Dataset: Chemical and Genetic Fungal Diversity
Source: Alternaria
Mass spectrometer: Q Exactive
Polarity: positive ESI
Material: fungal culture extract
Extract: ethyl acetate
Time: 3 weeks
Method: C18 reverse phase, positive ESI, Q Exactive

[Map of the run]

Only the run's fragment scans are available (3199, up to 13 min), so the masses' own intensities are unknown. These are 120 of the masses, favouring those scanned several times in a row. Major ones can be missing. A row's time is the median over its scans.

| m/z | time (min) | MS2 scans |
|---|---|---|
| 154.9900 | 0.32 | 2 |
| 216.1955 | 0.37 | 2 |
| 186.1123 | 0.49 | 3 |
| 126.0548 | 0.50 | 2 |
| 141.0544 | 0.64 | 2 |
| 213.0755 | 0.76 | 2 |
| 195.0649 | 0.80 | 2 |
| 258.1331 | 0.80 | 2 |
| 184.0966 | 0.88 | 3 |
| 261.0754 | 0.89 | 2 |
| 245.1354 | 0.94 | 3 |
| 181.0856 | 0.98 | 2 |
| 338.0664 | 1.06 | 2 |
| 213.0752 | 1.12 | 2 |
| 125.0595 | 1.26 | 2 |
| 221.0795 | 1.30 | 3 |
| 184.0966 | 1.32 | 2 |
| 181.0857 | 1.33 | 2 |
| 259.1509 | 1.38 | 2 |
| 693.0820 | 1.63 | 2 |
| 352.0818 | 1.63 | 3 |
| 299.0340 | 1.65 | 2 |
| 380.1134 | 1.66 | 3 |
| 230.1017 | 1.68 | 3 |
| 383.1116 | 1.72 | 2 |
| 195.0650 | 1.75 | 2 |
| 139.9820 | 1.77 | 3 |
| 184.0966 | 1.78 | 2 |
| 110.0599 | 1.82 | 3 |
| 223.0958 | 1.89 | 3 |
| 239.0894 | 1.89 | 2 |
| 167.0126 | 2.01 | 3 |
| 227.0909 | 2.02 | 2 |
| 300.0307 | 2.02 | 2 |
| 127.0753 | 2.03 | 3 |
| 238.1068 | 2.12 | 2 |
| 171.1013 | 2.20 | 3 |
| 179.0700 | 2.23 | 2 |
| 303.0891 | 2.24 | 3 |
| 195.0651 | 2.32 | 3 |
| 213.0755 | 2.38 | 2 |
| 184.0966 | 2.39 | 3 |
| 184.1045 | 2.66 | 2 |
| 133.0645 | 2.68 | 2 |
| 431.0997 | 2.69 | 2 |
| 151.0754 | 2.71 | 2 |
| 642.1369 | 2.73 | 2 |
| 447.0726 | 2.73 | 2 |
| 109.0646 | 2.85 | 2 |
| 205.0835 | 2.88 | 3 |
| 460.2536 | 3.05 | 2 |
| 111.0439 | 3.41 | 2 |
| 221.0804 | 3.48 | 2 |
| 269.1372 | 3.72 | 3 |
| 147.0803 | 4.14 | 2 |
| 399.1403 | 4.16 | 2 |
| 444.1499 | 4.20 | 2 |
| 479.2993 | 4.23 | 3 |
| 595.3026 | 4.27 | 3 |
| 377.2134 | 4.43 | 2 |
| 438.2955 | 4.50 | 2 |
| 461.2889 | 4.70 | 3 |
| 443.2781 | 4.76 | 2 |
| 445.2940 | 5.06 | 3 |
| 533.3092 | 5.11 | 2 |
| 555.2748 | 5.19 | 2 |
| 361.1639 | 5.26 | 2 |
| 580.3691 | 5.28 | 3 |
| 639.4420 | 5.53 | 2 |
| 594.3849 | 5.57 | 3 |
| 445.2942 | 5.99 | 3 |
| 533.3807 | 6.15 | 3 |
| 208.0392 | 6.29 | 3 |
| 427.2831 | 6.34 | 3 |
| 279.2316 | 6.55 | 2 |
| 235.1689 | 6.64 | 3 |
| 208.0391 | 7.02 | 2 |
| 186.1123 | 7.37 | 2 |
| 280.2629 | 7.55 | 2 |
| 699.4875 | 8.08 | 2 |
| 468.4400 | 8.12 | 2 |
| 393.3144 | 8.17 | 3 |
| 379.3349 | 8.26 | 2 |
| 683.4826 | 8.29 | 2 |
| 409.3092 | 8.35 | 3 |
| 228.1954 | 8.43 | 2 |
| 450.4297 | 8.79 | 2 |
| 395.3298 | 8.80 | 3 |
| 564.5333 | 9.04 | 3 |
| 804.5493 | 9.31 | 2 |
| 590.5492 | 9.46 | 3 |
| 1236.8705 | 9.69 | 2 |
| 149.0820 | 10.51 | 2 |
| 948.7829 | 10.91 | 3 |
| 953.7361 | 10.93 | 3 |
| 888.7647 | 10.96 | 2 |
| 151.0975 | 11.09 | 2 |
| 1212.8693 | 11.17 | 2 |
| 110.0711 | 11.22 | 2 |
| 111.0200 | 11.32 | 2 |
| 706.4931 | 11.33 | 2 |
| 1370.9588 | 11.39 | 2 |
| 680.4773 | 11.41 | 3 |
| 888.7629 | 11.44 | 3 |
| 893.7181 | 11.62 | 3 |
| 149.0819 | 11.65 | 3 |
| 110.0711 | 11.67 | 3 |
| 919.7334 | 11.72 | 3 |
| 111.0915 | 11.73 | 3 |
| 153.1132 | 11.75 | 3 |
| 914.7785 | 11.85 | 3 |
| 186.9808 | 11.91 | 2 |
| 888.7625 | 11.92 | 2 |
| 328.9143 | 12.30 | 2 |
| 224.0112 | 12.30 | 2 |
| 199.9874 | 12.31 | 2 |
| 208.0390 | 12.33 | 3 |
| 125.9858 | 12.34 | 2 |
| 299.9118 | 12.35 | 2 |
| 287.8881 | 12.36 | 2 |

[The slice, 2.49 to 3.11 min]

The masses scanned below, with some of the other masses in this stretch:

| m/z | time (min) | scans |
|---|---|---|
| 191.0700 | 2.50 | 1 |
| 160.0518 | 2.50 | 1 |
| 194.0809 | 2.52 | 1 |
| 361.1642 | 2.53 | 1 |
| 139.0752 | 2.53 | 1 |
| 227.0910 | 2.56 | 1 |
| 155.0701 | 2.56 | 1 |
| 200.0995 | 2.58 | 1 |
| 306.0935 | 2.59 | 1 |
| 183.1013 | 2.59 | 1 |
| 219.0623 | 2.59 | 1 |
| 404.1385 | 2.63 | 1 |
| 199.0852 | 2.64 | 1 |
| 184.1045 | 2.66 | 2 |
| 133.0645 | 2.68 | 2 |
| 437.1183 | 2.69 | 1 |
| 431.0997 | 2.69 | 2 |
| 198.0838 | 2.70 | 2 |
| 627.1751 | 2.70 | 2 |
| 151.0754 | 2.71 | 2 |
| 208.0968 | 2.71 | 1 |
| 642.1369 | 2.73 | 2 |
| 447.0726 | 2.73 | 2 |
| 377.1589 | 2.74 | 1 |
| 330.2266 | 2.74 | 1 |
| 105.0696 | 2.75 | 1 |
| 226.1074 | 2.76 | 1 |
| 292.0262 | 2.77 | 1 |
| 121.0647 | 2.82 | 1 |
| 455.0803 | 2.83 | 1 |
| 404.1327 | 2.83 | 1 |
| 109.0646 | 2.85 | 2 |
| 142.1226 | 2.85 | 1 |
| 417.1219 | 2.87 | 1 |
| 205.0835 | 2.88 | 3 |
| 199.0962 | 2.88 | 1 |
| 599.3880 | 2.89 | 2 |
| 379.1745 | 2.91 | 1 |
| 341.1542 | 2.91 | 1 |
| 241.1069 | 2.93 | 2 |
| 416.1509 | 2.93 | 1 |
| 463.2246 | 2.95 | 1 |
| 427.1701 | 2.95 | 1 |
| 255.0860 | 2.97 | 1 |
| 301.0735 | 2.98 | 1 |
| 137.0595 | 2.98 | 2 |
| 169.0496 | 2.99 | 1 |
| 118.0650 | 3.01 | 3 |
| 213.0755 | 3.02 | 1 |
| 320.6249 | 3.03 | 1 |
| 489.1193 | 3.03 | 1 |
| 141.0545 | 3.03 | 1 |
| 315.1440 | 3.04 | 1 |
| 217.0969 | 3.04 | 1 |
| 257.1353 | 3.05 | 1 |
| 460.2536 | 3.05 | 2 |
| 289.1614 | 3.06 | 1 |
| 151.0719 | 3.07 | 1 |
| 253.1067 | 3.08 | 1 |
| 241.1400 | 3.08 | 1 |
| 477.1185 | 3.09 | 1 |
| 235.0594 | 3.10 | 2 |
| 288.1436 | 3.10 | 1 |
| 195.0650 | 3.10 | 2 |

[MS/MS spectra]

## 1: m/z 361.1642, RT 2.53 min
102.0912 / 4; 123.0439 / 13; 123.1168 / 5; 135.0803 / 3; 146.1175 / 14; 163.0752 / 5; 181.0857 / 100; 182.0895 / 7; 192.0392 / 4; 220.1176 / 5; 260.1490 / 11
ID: Peaks explained: 181.0857 C10H13O3+, 123.0439 C7H7O2+. The ion is C20H25O6+.

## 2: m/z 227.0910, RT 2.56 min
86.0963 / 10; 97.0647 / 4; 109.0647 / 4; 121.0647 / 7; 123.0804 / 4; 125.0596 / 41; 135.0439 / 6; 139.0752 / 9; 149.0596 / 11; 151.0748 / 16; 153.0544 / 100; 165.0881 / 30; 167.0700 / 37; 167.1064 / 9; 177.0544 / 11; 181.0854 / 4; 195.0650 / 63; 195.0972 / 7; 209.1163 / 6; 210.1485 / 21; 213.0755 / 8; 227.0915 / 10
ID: Peaks explained: 195.0650 C10H11O4+, 167.0700 C9H11O3+, 153.0544 C8H9O3+, 125.0596 C7H9O2+. Formula only (level 4): C11H14O5, [M+H]+.

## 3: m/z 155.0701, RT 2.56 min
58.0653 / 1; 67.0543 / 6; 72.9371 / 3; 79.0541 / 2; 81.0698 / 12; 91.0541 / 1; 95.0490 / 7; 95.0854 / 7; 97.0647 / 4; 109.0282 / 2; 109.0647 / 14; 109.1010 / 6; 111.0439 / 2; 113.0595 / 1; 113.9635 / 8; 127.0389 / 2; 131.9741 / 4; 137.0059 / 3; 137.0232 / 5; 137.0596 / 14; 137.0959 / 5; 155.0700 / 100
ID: Fragments: 137.0596 C8H9O2+, 109.0647 C7H9O+, 81.0698 C6H9+. C8H11O3+; most likely C8H10O3 as [M+H]+. No structure assigned.

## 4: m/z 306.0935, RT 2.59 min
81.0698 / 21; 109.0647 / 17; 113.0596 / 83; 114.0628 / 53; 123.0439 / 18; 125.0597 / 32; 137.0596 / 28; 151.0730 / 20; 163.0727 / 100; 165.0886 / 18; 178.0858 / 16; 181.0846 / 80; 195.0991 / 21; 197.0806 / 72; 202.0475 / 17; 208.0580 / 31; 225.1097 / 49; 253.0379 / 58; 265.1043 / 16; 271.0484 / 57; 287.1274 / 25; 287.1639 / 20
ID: Small ions: 125.0597 C7H9O2+, 123.0439 C7H7O2+, 113.0596 C6H9O2+, 109.0647 C7H9O+, 81.0698 C6H9+.

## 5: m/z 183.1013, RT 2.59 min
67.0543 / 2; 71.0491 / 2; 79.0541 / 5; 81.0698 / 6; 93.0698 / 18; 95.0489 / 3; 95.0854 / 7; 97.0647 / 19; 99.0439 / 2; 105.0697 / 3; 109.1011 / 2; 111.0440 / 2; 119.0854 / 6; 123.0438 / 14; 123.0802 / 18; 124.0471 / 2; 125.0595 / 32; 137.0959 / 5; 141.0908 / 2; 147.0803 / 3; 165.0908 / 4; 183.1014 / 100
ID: Fragments: 125.0595 C7H9O2+, 97.0647 C6H9O+. The ion is C10H15O3+.

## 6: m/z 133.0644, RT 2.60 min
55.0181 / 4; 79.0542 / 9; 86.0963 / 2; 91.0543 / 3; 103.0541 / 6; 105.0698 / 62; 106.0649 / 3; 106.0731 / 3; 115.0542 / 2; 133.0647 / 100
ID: Peaks explained: 105.0698 C8H9+, 103.0541 C8H7+, 91.0543 C7H7+, 79.0542 C6H7+, 55.0181 C3H3O+. The ion is C9H9O+.

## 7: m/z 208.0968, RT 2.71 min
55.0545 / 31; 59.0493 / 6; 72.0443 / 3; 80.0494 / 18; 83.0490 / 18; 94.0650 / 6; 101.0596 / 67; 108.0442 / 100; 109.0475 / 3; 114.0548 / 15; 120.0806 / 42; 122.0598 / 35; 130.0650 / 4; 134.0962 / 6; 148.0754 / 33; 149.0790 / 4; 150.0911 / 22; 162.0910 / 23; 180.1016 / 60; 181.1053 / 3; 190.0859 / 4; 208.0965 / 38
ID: Assigned ions: 180.1016 C10H14NO2+, 148.0754 C9H10NO+, 122.0598 C7H8NO+, 120.0806 C8H10N+, 108.0442 C6H6NO+, 101.0596 C5H9O2+. The ion is C11H14NO3+.

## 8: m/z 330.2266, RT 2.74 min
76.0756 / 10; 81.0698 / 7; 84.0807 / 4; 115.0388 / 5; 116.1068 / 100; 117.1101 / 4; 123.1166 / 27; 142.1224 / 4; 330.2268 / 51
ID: Fragment formulas: 123.1166 C9H15+, 116.1068 C6H14NO+, 81.0698 C6H9+, 76.0756 C3H10NO+. C17H32NO5+; most likely C17H31NO5 as [M+H]+. No structure assigned. Class: Fatty Acyls.
Possible structures for C17H31NO5 [M+H]+ (probability):
- COCCN1C(C)(C)CC(OC(=O)CCCC(=O)O)CC1(C)C (in silico): 9%
- COCCN1C(C)(C)CC(OC(=O)CCC(=O)OC)CC1(C)C (in silico): 6%
- other: 85%

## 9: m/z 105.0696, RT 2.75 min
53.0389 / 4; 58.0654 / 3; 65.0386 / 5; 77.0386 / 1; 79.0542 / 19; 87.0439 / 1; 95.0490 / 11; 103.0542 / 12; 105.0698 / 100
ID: Fragment formulas: 79.0542 C6H7+, 77.0386 C6H5+, 65.0386 C5H5+, 53.0389 C4H5+. The ion is C8H9+.

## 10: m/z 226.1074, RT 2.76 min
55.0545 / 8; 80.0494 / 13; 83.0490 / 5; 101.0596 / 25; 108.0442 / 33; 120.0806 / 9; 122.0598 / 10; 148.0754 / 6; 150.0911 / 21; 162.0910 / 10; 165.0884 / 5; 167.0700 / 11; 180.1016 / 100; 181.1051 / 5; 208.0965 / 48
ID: Fragment formulas: 208.0965 C11H14NO3+, 180.1016 C10H14NO2+, 108.0442 C6H6NO+. C11H16NO4+; most likely C11H15NO4 as [M+H]+. No structure assigned.
Possible structures for C11H15NO4 [M+H]+ (probability):
- 5-[2-formyl-5-(hydroxymethyl)pyrrol-1-yl]pentanoic acid, O=Cc1ccc(CO)n1CCCCC(=O)O (in silico): 11%
- other: 89%

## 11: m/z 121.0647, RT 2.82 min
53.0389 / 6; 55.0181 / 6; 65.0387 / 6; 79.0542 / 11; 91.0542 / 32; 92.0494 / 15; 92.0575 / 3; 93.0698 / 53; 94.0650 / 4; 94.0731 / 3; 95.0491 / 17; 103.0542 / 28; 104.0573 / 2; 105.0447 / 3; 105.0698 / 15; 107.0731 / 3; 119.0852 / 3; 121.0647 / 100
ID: Peaks explained: 103.0542 C8H7+, 95.0491 C6H7O+, 93.0698 C7H9+, 91.0542 C7H7+, 79.0542 C6H7+, 53.0389 C4H5+. The ion is C8H9O+. Class: Benzene and substituted derivatives.

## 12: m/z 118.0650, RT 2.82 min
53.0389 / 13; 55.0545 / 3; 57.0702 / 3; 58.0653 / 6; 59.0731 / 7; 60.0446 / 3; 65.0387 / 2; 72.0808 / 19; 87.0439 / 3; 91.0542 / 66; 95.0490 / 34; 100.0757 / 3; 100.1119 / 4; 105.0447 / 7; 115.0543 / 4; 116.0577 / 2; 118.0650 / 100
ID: Assigned ions: 91.0542 C7H7+, 53.0389 C4H5+. The ion is C8H8N+.

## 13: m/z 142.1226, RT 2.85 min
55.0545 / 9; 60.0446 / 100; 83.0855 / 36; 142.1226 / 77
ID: Assigned product ions: 83.0855 C6H11+, 60.0446 C2H6NO+, 55.0545 C4H7+. C8H16NO+; most likely C8H15NO as [M+H]+. No structure assigned.
Possible structures for C8H15NO [M+H]+ (probability):
- N-Cyclohexylacetamide, CC(=O)NC1CCCCC1: 47%
- other: 53%

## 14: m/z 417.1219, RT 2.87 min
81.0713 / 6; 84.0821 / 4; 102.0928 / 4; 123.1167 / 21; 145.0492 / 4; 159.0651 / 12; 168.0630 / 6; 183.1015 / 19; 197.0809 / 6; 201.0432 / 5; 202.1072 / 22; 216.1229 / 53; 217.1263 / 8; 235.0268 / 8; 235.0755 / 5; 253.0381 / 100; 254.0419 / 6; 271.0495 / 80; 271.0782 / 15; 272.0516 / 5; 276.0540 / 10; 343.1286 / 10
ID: Small ions: 159.0651 C7H11O4+, 123.1167 C9H15+.

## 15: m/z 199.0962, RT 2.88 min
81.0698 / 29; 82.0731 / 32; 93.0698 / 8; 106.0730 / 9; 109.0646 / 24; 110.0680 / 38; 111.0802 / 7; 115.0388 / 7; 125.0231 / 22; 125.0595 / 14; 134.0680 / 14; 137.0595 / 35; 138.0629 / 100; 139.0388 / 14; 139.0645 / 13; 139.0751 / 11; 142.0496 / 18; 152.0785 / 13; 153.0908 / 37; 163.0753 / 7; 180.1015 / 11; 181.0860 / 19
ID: Losses from the precursor: H2O to 181.0860, CH2O2 to 153.0908, C2H4O2 to 139.0751. Fragments: 181.0860 C10H13O3+, 153.0908 C9H13O2+, 137.0595 C8H9O2+, 125.0231 C6H5O3+, 109.0646 C7H9O+, 81.0698 C6H9+. C10H15O4+; most likely C10H14O4 as [M+H]+. No structure assigned.

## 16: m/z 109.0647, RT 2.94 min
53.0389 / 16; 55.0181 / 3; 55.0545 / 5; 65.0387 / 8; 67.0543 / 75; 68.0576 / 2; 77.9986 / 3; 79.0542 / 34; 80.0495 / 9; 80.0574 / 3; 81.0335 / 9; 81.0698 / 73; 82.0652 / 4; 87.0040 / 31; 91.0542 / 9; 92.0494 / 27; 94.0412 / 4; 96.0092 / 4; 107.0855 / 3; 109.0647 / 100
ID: Assigned ions: 91.0542 C7H7+, 81.0698 C6H9+, 81.0335 C5H5O+, 79.0542 C6H7+, 67.0543 C5H7+, 53.0389 C4H5+. The ion is C7H9O+.

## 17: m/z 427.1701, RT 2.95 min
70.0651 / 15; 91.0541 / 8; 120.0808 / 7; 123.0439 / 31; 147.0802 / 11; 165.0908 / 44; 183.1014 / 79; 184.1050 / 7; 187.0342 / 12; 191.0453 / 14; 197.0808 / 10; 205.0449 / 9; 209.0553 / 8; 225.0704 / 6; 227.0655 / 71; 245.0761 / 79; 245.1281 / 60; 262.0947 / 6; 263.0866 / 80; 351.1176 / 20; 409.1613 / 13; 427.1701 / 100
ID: Tentative formulas, best first: C19H27N2O9+, score 0.89. If right, neutral C19H26N2O9, [M+H]+. Assuming C19H27N2O9+: assigned ions: 263.0866 C9H15N2O7+, 245.0761 C9H13N2O6+.

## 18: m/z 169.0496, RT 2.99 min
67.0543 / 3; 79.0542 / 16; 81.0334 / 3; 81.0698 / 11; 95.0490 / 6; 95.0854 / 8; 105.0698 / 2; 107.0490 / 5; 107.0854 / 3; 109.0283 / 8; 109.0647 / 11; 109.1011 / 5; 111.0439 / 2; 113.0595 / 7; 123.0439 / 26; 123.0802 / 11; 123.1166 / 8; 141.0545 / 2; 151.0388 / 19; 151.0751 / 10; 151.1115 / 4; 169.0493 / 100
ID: Fragments: 151.0388 C8H7O3+, 123.0439 C7H7O2+, 79.0542 C6H7+. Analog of 2-(hydroxymethyl)benzoic acid (O=C(O)c1ccccc1CO); mass difference +15.9949, +O. Ion C8H9O4+, neutral C8H8O4. Treat the relationship as a lead only.

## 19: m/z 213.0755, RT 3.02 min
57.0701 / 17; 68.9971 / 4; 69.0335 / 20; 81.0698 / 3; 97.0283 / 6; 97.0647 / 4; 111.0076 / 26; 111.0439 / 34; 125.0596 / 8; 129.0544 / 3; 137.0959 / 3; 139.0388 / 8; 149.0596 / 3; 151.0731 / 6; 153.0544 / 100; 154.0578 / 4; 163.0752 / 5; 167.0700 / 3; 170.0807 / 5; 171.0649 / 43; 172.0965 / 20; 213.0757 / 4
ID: Peaks explained: 171.0649 C8H11O4+, 153.0544 C8H9O3+, 111.0439 C6H7O2+. C10H13O5+; most likely C10H12O5 as [M+H]+. No structure assigned.

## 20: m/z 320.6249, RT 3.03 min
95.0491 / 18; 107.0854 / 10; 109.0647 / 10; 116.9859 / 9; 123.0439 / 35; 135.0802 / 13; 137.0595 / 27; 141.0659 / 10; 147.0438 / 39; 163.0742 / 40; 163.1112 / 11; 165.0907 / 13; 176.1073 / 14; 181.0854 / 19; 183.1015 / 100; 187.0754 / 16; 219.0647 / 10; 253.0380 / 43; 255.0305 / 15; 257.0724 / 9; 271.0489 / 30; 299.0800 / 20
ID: Small ions: 109.0647 C7H9O+, 107.0854 C8H11+, 95.0491 C6H7O+.

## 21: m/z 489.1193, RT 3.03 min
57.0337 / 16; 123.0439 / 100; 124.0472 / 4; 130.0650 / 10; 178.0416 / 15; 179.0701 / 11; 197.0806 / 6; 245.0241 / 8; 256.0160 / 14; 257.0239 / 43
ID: Small ions: 130.0650 C9H8N+, 123.0439 C7H7O2+, 57.0337 C3H5O+. Tentative formulas, best first: C15H25N2O16+, score 0.24.

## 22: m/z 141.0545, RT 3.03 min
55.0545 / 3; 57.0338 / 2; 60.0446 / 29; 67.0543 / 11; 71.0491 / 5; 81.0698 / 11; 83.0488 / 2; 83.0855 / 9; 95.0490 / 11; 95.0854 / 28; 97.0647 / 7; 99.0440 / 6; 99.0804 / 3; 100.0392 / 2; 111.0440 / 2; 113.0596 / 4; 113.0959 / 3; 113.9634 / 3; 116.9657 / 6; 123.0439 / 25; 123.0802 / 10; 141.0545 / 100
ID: Losses from the precursor: H2O to 123.0439, CO2 to 97.0647, CH2O2 to 95.0490, C2H2O3 to 67.0543. Assigned product ions: 123.0439 C7H7O2+, 95.0490 C6H7O+. C7H9O3+; most likely C7H8O3 as [M+H]+. No structure assigned.

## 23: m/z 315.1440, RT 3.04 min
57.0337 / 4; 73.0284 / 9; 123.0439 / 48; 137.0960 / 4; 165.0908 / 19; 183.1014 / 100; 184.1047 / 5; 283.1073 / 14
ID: Losses from the precursor: C5H8O4 to 183.1014. Assigned product ions: 183.1014 C10H15O3+, 165.0908 C10H13O2+, 123.0439 C7H7O2+, 73.0284 C3H5O2+. Tentative composition C15H23O7+.
Possible structures for C15H22O7 [M+H]+ (probability):
- CC(CCc1ccc(O)cc1O)OC1OCC(O)C(O)C1O: 11%
- CC1=CC(=O)OC2CC(OC3OCC(O)C(O)C3O)CCC12: 3%
- other: 86%

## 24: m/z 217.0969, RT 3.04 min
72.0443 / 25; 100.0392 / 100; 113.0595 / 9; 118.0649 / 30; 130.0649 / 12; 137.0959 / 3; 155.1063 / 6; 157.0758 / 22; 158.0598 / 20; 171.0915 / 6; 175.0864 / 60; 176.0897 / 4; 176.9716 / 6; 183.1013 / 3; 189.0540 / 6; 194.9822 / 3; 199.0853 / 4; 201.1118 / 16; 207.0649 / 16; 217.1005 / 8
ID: Losses from the precursor: C2H2O to 175.0864, C2H4O2 to 157.0758. Fragments: 175.0864 C10H11N2O+, 158.0598 C10H8NO+, 157.0758 C10H9N2+, 118.0649 C8H8N+, 100.0392 C4H6NO2+, 72.0443 C3H6NO+. [M+H]+ of C12H12N2O2; best candidate, uncertain: N-Acetyl-beta-oxotryptamine, CC(=O)NCC(=O)c1c[nH]c2ccccc12. Class: Indoles and derivatives.
Possible structures for C12H12N2O2 [M+H]+ (probability):
- N-Acetyl-beta-oxotryptamine, CC(=O)NCC(=O)c1c[nH]c2ccccc12: 69%
- N-[(1S)-1-(1H-indol-3-yl)-2-oxoethyl]acetamide, CC(=O)NC(C=O)c1c[nH]c2ccccc12: 4%
- other: 27%

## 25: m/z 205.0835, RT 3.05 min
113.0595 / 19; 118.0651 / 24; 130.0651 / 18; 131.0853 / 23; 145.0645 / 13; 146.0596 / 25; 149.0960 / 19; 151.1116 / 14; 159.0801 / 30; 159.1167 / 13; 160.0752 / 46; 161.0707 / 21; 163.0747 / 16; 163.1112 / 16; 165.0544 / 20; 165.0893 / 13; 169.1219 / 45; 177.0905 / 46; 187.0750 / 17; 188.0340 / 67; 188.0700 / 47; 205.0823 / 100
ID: Tentative composition C10H14NaO3+. A better scan would help confirm this.

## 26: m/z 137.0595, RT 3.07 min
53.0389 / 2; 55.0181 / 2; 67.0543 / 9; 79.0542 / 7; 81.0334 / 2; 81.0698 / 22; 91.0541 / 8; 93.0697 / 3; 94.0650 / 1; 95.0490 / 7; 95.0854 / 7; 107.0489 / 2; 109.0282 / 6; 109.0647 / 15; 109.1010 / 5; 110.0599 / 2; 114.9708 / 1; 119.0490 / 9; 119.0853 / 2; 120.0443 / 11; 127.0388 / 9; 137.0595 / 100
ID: Assigned ions: 119.0490 C8H7O+, 109.0647 C7H9O+, 91.0541 C7H7+, 81.0698 C6H9+, 79.0542 C6H7+, 67.0543 C5H7+. The ion is C8H9O2+.

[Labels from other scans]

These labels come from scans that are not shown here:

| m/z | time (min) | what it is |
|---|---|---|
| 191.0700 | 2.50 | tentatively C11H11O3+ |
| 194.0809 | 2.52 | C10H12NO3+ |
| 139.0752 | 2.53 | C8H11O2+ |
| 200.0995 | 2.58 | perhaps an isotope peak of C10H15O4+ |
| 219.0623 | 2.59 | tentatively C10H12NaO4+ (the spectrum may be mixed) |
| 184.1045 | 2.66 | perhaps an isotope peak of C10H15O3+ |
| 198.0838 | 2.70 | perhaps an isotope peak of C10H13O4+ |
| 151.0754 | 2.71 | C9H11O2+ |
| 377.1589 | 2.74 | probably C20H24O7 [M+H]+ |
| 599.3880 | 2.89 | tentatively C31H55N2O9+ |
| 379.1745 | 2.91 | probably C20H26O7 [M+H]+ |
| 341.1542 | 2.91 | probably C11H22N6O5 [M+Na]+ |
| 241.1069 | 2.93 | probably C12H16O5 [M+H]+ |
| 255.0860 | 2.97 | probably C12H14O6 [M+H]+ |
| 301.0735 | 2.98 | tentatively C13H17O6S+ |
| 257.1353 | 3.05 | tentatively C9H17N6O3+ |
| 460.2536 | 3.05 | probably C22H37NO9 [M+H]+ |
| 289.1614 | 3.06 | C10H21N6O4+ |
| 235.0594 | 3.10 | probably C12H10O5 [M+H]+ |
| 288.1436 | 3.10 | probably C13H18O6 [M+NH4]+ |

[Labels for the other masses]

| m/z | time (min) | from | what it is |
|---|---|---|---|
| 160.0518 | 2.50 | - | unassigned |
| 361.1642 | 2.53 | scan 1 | C20H25O6+ |
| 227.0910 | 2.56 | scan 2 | probably C11H14O5 [M+H]+ |
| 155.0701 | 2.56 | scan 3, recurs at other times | probably C8H10O3 [M+H]+ (perhaps background, or a peak's tail) |
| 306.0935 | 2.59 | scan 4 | unassigned |
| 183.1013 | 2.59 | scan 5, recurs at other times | C10H15O3+ (perhaps background, or a peak's tail) |
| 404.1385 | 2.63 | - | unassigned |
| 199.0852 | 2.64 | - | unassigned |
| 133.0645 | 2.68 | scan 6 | C9H9O+ |
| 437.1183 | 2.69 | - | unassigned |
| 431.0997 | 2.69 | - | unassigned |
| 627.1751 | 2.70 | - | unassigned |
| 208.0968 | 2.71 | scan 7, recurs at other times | C11H14NO3+ (perhaps background, or a peak's tail) |
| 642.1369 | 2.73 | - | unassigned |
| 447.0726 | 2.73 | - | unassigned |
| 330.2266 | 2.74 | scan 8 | probably C17H31NO5 [M+H]+ |
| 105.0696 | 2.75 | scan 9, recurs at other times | C8H9+ (perhaps background, or a peak's tail) |
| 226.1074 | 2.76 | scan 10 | probably C11H15NO4 [M+H]+ |
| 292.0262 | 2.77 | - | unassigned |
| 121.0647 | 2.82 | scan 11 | C8H9O+ |
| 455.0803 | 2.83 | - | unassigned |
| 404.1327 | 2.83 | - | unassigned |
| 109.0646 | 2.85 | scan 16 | C7H9O+ |
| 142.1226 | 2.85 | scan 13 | probably C8H15NO [M+H]+ |
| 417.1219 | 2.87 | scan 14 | unassigned |
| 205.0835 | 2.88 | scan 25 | tentatively C10H14NaO3+ |
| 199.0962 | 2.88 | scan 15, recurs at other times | probably C10H14O4 [M+H]+ (perhaps background, or a peak's tail) |
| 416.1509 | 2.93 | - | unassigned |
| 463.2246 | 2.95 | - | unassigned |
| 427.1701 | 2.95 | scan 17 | unassigned |
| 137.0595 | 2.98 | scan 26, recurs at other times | C8H9O2+ (perhaps background, or a peak's tail) |
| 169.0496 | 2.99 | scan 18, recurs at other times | C8H9O4+ (perhaps background, or a peak's tail) |
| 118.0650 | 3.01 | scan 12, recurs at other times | C8H8N+ (perhaps background, or a peak's tail) |
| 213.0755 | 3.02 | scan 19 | probably C10H12O5 [M+H]+ |
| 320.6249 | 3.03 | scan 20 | unassigned |
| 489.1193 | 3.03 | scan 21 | unassigned |
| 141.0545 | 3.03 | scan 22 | probably C7H8O3 [M+H]+ |
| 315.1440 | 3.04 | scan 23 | tentatively C15H23O7+ |
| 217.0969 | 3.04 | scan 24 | tentatively N-Acetyl-beta-oxotryptamine, C12H12N2O2 [M+H]+ |
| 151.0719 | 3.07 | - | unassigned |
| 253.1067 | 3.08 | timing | probably [M+H-H2O]+ of the molecule that gives 288.1436 (C13H18O6) |
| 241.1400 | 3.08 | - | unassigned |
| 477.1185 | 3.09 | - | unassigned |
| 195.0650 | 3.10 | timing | probably [M+H-H2O]+ of the molecule that gives 213.0755 (C10H12O5) |

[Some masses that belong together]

- At 3.02 min, 2 masses probably come from one molecule, C10H12O5: 213.0755 [M+H]+ and 195.0650 [M+H-H2O]+.
- At 3.10 min, 2 masses probably come from one molecule, C13H18O6: 288.1436 [M+NH4]+ and 253.1067 [M+H-H2O]+.